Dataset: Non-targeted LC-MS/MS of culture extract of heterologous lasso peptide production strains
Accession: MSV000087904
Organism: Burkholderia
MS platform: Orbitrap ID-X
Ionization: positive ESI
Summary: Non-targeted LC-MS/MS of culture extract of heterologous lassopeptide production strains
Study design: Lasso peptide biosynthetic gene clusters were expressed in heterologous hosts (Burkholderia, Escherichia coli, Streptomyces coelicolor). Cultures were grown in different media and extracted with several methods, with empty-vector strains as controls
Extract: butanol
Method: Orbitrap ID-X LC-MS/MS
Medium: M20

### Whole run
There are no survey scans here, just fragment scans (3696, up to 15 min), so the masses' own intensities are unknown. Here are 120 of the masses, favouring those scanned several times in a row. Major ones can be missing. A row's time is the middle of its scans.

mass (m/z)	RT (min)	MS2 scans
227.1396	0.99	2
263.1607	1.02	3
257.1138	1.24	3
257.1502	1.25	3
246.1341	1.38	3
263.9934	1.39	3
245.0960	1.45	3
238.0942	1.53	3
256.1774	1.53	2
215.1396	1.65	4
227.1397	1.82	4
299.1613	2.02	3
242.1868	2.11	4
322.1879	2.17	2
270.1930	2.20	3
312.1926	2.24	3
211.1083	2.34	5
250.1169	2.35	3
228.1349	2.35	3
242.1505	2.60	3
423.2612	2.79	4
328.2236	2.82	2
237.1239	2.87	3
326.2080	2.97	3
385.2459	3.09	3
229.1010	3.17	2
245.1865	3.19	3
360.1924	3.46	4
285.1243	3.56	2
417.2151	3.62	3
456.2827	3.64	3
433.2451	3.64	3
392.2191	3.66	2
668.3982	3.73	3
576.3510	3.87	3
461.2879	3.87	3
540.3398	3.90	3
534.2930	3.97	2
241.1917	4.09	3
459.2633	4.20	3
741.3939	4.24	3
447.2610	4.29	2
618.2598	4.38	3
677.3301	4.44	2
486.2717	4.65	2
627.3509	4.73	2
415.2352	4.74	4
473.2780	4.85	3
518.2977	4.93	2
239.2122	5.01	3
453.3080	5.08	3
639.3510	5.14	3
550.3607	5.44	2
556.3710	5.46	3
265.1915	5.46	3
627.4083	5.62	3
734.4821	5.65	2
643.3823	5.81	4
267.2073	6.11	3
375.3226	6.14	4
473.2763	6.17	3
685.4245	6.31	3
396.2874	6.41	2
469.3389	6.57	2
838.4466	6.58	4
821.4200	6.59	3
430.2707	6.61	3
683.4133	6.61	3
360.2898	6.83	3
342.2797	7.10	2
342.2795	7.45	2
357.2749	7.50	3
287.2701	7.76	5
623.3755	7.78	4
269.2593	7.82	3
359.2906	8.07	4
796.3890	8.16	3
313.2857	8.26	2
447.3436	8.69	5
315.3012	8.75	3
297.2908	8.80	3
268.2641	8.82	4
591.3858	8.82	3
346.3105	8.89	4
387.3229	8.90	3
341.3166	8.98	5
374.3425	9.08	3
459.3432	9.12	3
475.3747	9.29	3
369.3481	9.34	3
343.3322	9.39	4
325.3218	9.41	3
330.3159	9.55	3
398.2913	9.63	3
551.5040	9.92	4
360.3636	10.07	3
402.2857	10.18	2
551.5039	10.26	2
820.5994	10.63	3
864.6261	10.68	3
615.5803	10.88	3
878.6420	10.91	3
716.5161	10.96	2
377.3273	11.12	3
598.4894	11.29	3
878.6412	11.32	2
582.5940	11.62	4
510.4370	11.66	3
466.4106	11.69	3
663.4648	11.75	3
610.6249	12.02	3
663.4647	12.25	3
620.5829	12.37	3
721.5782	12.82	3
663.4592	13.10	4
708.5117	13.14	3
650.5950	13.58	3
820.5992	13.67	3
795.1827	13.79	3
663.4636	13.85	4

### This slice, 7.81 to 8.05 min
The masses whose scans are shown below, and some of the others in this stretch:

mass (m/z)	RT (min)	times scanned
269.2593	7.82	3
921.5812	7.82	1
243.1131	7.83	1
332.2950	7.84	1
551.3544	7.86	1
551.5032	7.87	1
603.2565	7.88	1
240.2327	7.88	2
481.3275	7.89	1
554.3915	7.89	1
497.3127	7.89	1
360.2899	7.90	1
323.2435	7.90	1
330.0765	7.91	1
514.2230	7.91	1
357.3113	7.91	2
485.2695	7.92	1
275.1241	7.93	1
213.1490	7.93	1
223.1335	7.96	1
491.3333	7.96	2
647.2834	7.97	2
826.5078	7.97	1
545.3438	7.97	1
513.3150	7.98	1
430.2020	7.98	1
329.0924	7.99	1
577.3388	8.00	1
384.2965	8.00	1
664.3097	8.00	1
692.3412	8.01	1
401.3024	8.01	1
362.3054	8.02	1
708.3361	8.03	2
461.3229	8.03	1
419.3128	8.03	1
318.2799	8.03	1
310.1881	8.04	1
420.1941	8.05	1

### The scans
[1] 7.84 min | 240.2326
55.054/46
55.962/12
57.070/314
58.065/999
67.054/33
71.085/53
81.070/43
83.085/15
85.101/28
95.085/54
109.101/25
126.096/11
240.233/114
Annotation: Composition C15H30NO+; not identified further. Estimated probability 1.00.
Assigned peaks:
  55.054 C4H7+
  57.070 C4H9+
  58.065 C3H8N+
  71.085 C5H11+
  81.070 C6H9+
  95.085 C7H11+
  240.233 C15H30NO+ precursor

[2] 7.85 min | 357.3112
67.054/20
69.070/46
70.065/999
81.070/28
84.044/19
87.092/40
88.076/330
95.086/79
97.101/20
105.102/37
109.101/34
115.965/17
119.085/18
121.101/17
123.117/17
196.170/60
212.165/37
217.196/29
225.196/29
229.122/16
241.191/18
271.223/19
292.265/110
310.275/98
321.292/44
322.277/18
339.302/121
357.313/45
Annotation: Ion C20H41N2O3+, likely [M+H]+ of C20H40N2O3; structure open. Estimated probability 0.92.
Assigned peaks:
  69.070 C5H9+
  70.065 C4H8N+
  87.092 C4H11N2+
  88.076 C4H10NO+
  95.086 C7H11+
  196.170 C12H22NO+
  310.275 C19H36NO2+ (loss of CH5NO)
  321.292 C20H37N2O+ (loss of 2 H2O)
  357.313 C20H41N2O3+ precursor

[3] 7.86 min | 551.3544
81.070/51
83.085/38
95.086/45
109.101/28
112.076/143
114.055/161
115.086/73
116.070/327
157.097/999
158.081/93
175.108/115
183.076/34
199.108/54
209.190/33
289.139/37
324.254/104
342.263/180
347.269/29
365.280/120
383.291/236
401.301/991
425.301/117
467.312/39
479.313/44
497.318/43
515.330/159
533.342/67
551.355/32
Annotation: By mass alone: 158.081 C7H12NO3+, 157.097 C7H13N2O2+, 116.070 C5H10NO2+, 115.086 C5H11N2O+, 114.055 C5H8NO2+, 81.070 C6H9+. Candidate ion formulas, none certain: C30H51N2O5S+ 0.18.

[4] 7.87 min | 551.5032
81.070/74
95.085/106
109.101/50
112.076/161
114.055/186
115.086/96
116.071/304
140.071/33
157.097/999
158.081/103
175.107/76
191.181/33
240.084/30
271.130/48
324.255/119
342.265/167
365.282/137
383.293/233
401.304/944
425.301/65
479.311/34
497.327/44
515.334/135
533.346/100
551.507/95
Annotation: By mass alone: 158.081 C7H12NO3+, 157.097 C7H13N2O2+, 116.071 C5H10NO2+, 115.086 C5H11N2O+, 114.055 C5H8NO2+, 109.101 C8H13+, 95.085 C7H11+, 81.070 C6H9+.

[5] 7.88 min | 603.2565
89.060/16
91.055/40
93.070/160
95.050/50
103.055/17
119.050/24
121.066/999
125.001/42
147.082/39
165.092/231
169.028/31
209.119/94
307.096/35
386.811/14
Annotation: By mass alone: 95.050 C6H7O+, 93.070 C7H9+.

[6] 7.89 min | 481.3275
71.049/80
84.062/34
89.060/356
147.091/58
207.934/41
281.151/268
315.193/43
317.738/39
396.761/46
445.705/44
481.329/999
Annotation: By mass alone: 147.091 C9H11N2+, 89.060 C4H9O2+, 71.049 C4H7O+. Possible markers: 89.060 (polyethylene glycol unit).

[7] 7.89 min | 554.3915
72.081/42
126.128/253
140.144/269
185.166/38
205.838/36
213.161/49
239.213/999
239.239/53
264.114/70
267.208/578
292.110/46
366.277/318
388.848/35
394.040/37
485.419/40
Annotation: By mass alone: 140.144 C9H18N+, 126.128 C8H16N+.

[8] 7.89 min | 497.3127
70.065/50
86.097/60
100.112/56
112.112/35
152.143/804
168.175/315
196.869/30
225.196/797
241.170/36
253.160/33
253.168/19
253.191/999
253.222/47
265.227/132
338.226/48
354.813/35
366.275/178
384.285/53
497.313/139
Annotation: By mass alone: 168.175 C11H22N+, 152.143 C10H18N+, 100.112 C6H14N+, 86.097 C5H12N+. Candidate ion formulas, none certain: C28H41N4O4+ 0.11.

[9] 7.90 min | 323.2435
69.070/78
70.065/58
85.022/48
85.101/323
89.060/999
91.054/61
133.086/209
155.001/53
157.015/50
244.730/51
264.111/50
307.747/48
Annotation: Ion C16H35O6+, likely [M+H]+ of C16H34O6; structure open. Estimated probability 0.94. Class: Organooxygen compounds.
Ranked candidates for C16H34O6 [M+H]+:
  2-[2-[2-[2-(2-hexoxyethoxy)ethoxy]ethoxy]ethoxy]ethanol, CCCCCCOCCOCCOCCOCCOCCO 49%
  CC(C)CCCOCCOCCOCCOCCOCCO 13%
  CCC(C)CCOCCOCCOCCOCCOCCO 10%
  other 28%
Assigned peaks:
  69.070 C5H9+
  85.101 C6H13+
  89.060 C4H9O2+
  91.054 C7H7+
  133.086 C6H13O3+

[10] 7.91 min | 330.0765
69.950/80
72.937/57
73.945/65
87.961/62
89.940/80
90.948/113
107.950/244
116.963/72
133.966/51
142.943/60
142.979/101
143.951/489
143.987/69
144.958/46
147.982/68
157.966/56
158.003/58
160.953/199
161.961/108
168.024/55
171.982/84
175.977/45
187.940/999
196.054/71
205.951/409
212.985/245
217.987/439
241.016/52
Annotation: Reads as iron adduct ion (FeC13H22O6+). Estimated probability 0.91.

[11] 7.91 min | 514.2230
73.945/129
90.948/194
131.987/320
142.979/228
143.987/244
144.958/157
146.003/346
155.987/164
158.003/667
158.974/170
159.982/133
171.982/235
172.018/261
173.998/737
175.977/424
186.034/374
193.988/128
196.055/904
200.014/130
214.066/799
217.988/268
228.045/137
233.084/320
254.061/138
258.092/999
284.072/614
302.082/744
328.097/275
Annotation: Candidate ion formulas, none certain: C23H36N3O8S+ 0.12.

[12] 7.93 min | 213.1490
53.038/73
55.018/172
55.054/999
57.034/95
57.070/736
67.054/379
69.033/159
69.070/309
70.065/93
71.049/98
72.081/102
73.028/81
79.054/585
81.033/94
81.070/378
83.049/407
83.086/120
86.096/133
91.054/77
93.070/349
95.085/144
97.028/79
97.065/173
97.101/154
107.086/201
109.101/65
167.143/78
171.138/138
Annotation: The ion is best explained as C12H21O3+.
Assigned peaks:
  53.038 C4H5+
  55.018 C3H3O+
  55.054 C4H7+
  57.034 C3H5O+
  57.070 C4H9+
  67.054 C5H7+
  69.033 C4H5O+
  69.070 C5H9+
  71.049 C4H7O+
  73.028 C3H5O2+
  79.054 C6H7+
  81.033 C5H5O+
  81.070 C6H9+
  83.049 C5H7O+
  83.086 C6H11+
  91.054 C7H7+
  93.070 C7H9+
  95.085 C7H11+
  97.028 C5H5O2+
  97.065 C6H9O+
  97.101 C7H13+
  107.086 C8H11+
  109.101 C8H13+
  167.143 C11H19O+ (loss of CH2O2)
  171.138 C10H19O2+ (loss of C2H2O)

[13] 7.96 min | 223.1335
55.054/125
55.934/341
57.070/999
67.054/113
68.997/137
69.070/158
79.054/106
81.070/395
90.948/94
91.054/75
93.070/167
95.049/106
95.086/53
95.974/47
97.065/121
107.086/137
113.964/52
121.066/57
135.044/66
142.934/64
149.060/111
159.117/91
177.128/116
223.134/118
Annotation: Ion C13H19O3+, likely [M+H]+ of C13H18O3; structure open. Estimated probability 0.84.
Assigned peaks:
  55.054 C4H7+
  57.070 C4H9+
  67.054 C5H7+
  68.997 C3HO2+
  69.070 C5H9+
  79.054 C6H7+
  81.070 C6H9+
  91.054 C7H7+
  93.070 C7H9+
  95.049 C6H7O+
  95.086 C7H11+
  97.065 C6H9O+
  107.086 C8H11+
  121.066 C8H9O+
  135.044 C8H7O2+ (loss of C5H12O)
  149.060 C9H9O2+ (loss of C4H10O)
  159.117 C12H15+ (loss of CH2O2 + H2O)
  177.128 C12H17O+ (loss of CH2O2)
  223.134 C13H19O3+ precursor

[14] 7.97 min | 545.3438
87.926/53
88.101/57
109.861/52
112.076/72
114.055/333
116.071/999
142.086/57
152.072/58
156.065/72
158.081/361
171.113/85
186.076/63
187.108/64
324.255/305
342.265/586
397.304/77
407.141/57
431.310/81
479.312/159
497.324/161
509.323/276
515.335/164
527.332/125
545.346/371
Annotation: Neutral losses: H2O to 527.332, 2 H2O to 509.323. Candidate ion formulas, none certain: C27H49N2O9+ 0.77. If right, neutral C27H48N2O9, [M+H]+. If C27H49N2O9+: fragment formulas: 527.332 C27H47N2O8+, 515.335 C26H47N2O8+, 509.323 C27H45N2O7+, 497.324 C26H45N2O7+, 479.312 C26H43N2O6+, 431.310 C22H43N2O6+, 342.265 C19H36NO4+, 324.255 C19H34NO3+, 187.108 C8H15N2O3+, 186.076 C8H12NO4+, 171.113 C8H15N2O2+, 158.081 C7H12NO3+, 156.065 C7H10NO3+, 152.072 C8H10NO2+, 142.086 C7H12NO2+, 116.071 C5H10NO2+, 114.055 C5H8NO2+, 112.076 C6H10NO+.

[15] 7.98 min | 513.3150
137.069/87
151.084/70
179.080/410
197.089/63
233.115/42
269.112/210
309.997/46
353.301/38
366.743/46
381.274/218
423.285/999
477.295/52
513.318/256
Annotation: Ion C24H46N2NaO8+, likely [M+Na]+ of C24H46N2O8; structure open. Another ion of the same compound would help confirm this. Estimated probability 0.87.
Assigned peaks:
  137.069 C5H10N2NaO+
  151.084 C6H12N2NaO+
  179.080 C7H12N2NaO2+
  197.089 C7H14N2NaO3+
  233.115 C12H18NaO3+
  381.274 C21H37N2O4+
  423.285 C23H39N2O5+
  513.318 C24H46N2NaO8+ precursor

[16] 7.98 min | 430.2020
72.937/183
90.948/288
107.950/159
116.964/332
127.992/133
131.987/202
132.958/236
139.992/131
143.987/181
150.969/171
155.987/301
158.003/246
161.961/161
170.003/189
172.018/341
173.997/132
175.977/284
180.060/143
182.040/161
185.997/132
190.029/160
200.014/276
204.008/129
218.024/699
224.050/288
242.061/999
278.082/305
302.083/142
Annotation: Candidate ion formulas, none certain: C19H32N3O6S+ 0.31.

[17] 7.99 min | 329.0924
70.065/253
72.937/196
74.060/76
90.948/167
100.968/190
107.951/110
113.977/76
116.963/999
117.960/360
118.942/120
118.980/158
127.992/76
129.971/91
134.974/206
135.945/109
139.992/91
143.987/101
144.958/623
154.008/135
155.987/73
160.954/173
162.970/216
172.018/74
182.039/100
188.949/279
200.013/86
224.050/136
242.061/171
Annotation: By mass alone: 74.060 C3H8NO+, 70.065 C4H8N+. Possible markers: 70.065 (proline immonium). Candidate ion formulas, none certain: C12H17N4O5S+ 0.19.

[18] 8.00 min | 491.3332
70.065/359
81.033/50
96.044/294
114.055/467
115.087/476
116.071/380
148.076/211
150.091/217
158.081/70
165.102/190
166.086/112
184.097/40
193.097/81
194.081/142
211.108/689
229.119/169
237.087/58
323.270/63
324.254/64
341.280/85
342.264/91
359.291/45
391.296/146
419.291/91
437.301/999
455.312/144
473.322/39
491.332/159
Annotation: Appears at about the same time as scan 15, and the two masses fit one molecule, C24H46N2O8, as [M+Na]+ there and [M+H]+ here. So this ion is probably C24H47N2O8+.
Assigned peaks:
  70.065 C4H8N+
  81.033 C5H5O+
  96.044 C5H6NO+
  114.055 C5H8NO2+
  115.087 C5H11N2O+
  116.071 C5H10NO2+
  148.076 C9H10NO+
  150.091 C9H12NO+
  158.081 C7H12NO3+
  165.102 C9H13N2O+
  166.086 C9H12NO2+
  184.097 C9H14NO3+
  193.097 C10H13N2O2+
  194.081 C10H12NO3+
  211.108 C10H15N2O3+
  229.119 C10H17N2O4+
  237.087 C11H13N2O4+
  323.270 C19H35N2O2+
  324.254 C19H34NO3+
  341.280 C19H37N2O3+
  342.264 C19H36NO4+
  359.291 C19H39N2O4+
  391.296 C23H39N2O3+
  419.291 C24H39N2O4+
  437.301 C24H41N2O5+ (loss of 3 H2O)
  455.312 C24H43N2O6+ (loss of 2 H2O)
  491.332 C24H47N2O8+ precursor

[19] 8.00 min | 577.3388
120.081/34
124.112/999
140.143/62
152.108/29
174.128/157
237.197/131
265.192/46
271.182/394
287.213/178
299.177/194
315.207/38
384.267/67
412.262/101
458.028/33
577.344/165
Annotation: By mass alone: 174.128 C12H16N+, 140.143 C9H18N+, 124.112 C8H14N+.

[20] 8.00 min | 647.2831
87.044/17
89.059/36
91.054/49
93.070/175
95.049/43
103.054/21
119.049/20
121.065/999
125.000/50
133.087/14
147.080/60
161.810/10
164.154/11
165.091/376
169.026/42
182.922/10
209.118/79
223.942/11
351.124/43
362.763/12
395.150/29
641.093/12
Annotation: Best ion formula, uncertain: C30H48O13P+. Estimated probability 0.50.
Ranked candidates for C30H47O13P [M+H]+:
  O=P(O)(OCCOCCOCCOCCOCCOc1ccccc1)OCCOCCOCCOCCOc1ccccc1 (in silico) 14%
  other 86%
Assigned peaks:
  91.054 C7H7+
  93.070 C7H9+
  95.049 C6H7O+
  121.065 C8H9O+
  125.000 C2H6O4P+
  147.080 C10H11O+
  165.091 C10H13O2+
  169.026 C4H10O5P+
  209.118 C12H17O3+
  351.124 C21H19O5+

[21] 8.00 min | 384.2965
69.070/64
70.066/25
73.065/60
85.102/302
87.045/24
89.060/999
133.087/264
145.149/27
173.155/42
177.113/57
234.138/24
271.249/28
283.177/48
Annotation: Ion C18H42NO7+, likely [M+NH4]+ of C18H38O7; structure open. Estimated probability 0.99. Class: Organooxygen compounds.
Ranked candidates for C18H38O7 [M+NH4]+:
  CCCCCCOCCOCCOCCOCCOCCOCCO 16%
  CCC(C)CCOCCOCCOCCOCCOCCOCCO 10%
  CC(C)CCCOCCOCCOCCOCCOCCOCCO (in silico) 4%
  other 70%
Assigned peaks:
  69.070 C5H9+
  73.065 C4H9O+
  85.102 C6H13+
  89.060 C4H9O2+
  133.087 C6H13O3+

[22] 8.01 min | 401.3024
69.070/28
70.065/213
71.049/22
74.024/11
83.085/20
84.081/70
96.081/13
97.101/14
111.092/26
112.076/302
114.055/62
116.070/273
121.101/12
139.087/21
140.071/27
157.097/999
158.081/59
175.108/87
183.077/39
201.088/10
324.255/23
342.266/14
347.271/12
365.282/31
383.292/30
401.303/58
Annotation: Ion C21H41N2O5+, likely [M+H]+ of C21H40N2O5; structure open. Estimated probability 0.86.
Assigned peaks:
  70.065 C4H8N+
  84.081 C5H10N+
  112.076 C6H10NO+
  114.055 C5H8NO2+
  116.070 C5H10NO2+
  157.097 C7H13N2O2+
  158.081 C7H12NO3+
  175.108 C7H15N2O3+
  401.303 C21H41N2O5+ precursor

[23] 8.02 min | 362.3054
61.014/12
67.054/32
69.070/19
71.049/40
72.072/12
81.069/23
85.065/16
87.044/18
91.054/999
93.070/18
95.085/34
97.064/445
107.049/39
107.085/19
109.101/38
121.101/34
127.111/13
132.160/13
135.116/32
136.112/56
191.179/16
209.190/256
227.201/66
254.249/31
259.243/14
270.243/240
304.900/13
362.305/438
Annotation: Composition C23H40NO2+; not identified further. Estimated probability 1.00. Class: Benzene and substituted derivatives.
Assigned peaks:
  71.049 C4H7O+
  91.054 C7H7+
  97.064 C6H9O+
  136.112 C9H14N+
  209.190 C14H25O+
  227.201 C14H27O2+
  270.243 C16H32NO2+ (loss of C7H8)
  362.305 C23H40NO2+ precursor

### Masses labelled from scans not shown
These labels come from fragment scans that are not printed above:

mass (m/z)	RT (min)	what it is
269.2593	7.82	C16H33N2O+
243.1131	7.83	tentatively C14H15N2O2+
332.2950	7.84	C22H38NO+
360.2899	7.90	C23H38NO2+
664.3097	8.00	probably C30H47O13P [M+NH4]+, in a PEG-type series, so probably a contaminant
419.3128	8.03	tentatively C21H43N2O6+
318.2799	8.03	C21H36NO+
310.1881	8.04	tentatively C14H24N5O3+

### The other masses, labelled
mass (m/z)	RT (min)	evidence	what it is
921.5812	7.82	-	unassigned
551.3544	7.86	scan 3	unassigned
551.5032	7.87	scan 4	unassigned
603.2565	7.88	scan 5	unassigned
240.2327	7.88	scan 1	C15H30NO+
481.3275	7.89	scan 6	unassigned
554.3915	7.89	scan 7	unassigned
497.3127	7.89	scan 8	unassigned
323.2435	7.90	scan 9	probably C16H34O6 [M+H]+
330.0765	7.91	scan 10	probably an iron adduct ion
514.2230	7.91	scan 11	unassigned
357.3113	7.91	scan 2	probably C20H40N2O3 [M+H]+
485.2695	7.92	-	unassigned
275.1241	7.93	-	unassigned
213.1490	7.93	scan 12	C12H21O3+
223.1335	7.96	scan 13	probably C13H18O3 [M+H]+
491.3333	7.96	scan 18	probably C24H46N2O8 [M+H]+
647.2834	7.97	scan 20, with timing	probably [M+H]+ of the molecule that gives 664.3097 (C30H47O13P), in a PEG-type series, so probably a contaminant
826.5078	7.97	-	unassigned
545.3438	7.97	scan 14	unassigned
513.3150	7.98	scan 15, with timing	probably [M+Na]+ of the molecule that gives 491.3333 (C24H46N2O8)
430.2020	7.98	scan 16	unassigned
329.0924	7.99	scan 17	unassigned
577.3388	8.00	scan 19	unassigned
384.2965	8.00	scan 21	probably C18H38O7 [M+NH4]+, in a PEG-type series, so probably a contaminant
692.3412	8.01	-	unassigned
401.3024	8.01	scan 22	probably C21H40N2O5 [M+H]+
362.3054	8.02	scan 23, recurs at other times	C23H40NO2+ (perhaps background, or a peak's tail)
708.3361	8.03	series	likely a PEG-type polymer or detergent, one of a series 44.026 Da apart in neutral mass
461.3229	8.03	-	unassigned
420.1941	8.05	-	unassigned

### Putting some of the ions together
- At 7.96 min, 2 masses probably come from one molecule, C24H46N2O8: 491.3333 [M+H]+ and 513.3150 [M+Na]+.
- At 8.00 min, 2 masses probably come from one molecule, C30H47O13P, in a PEG-type series, so probably a contaminant: 664.3097 [M+NH4]+ and 647.2834 [M+H]+.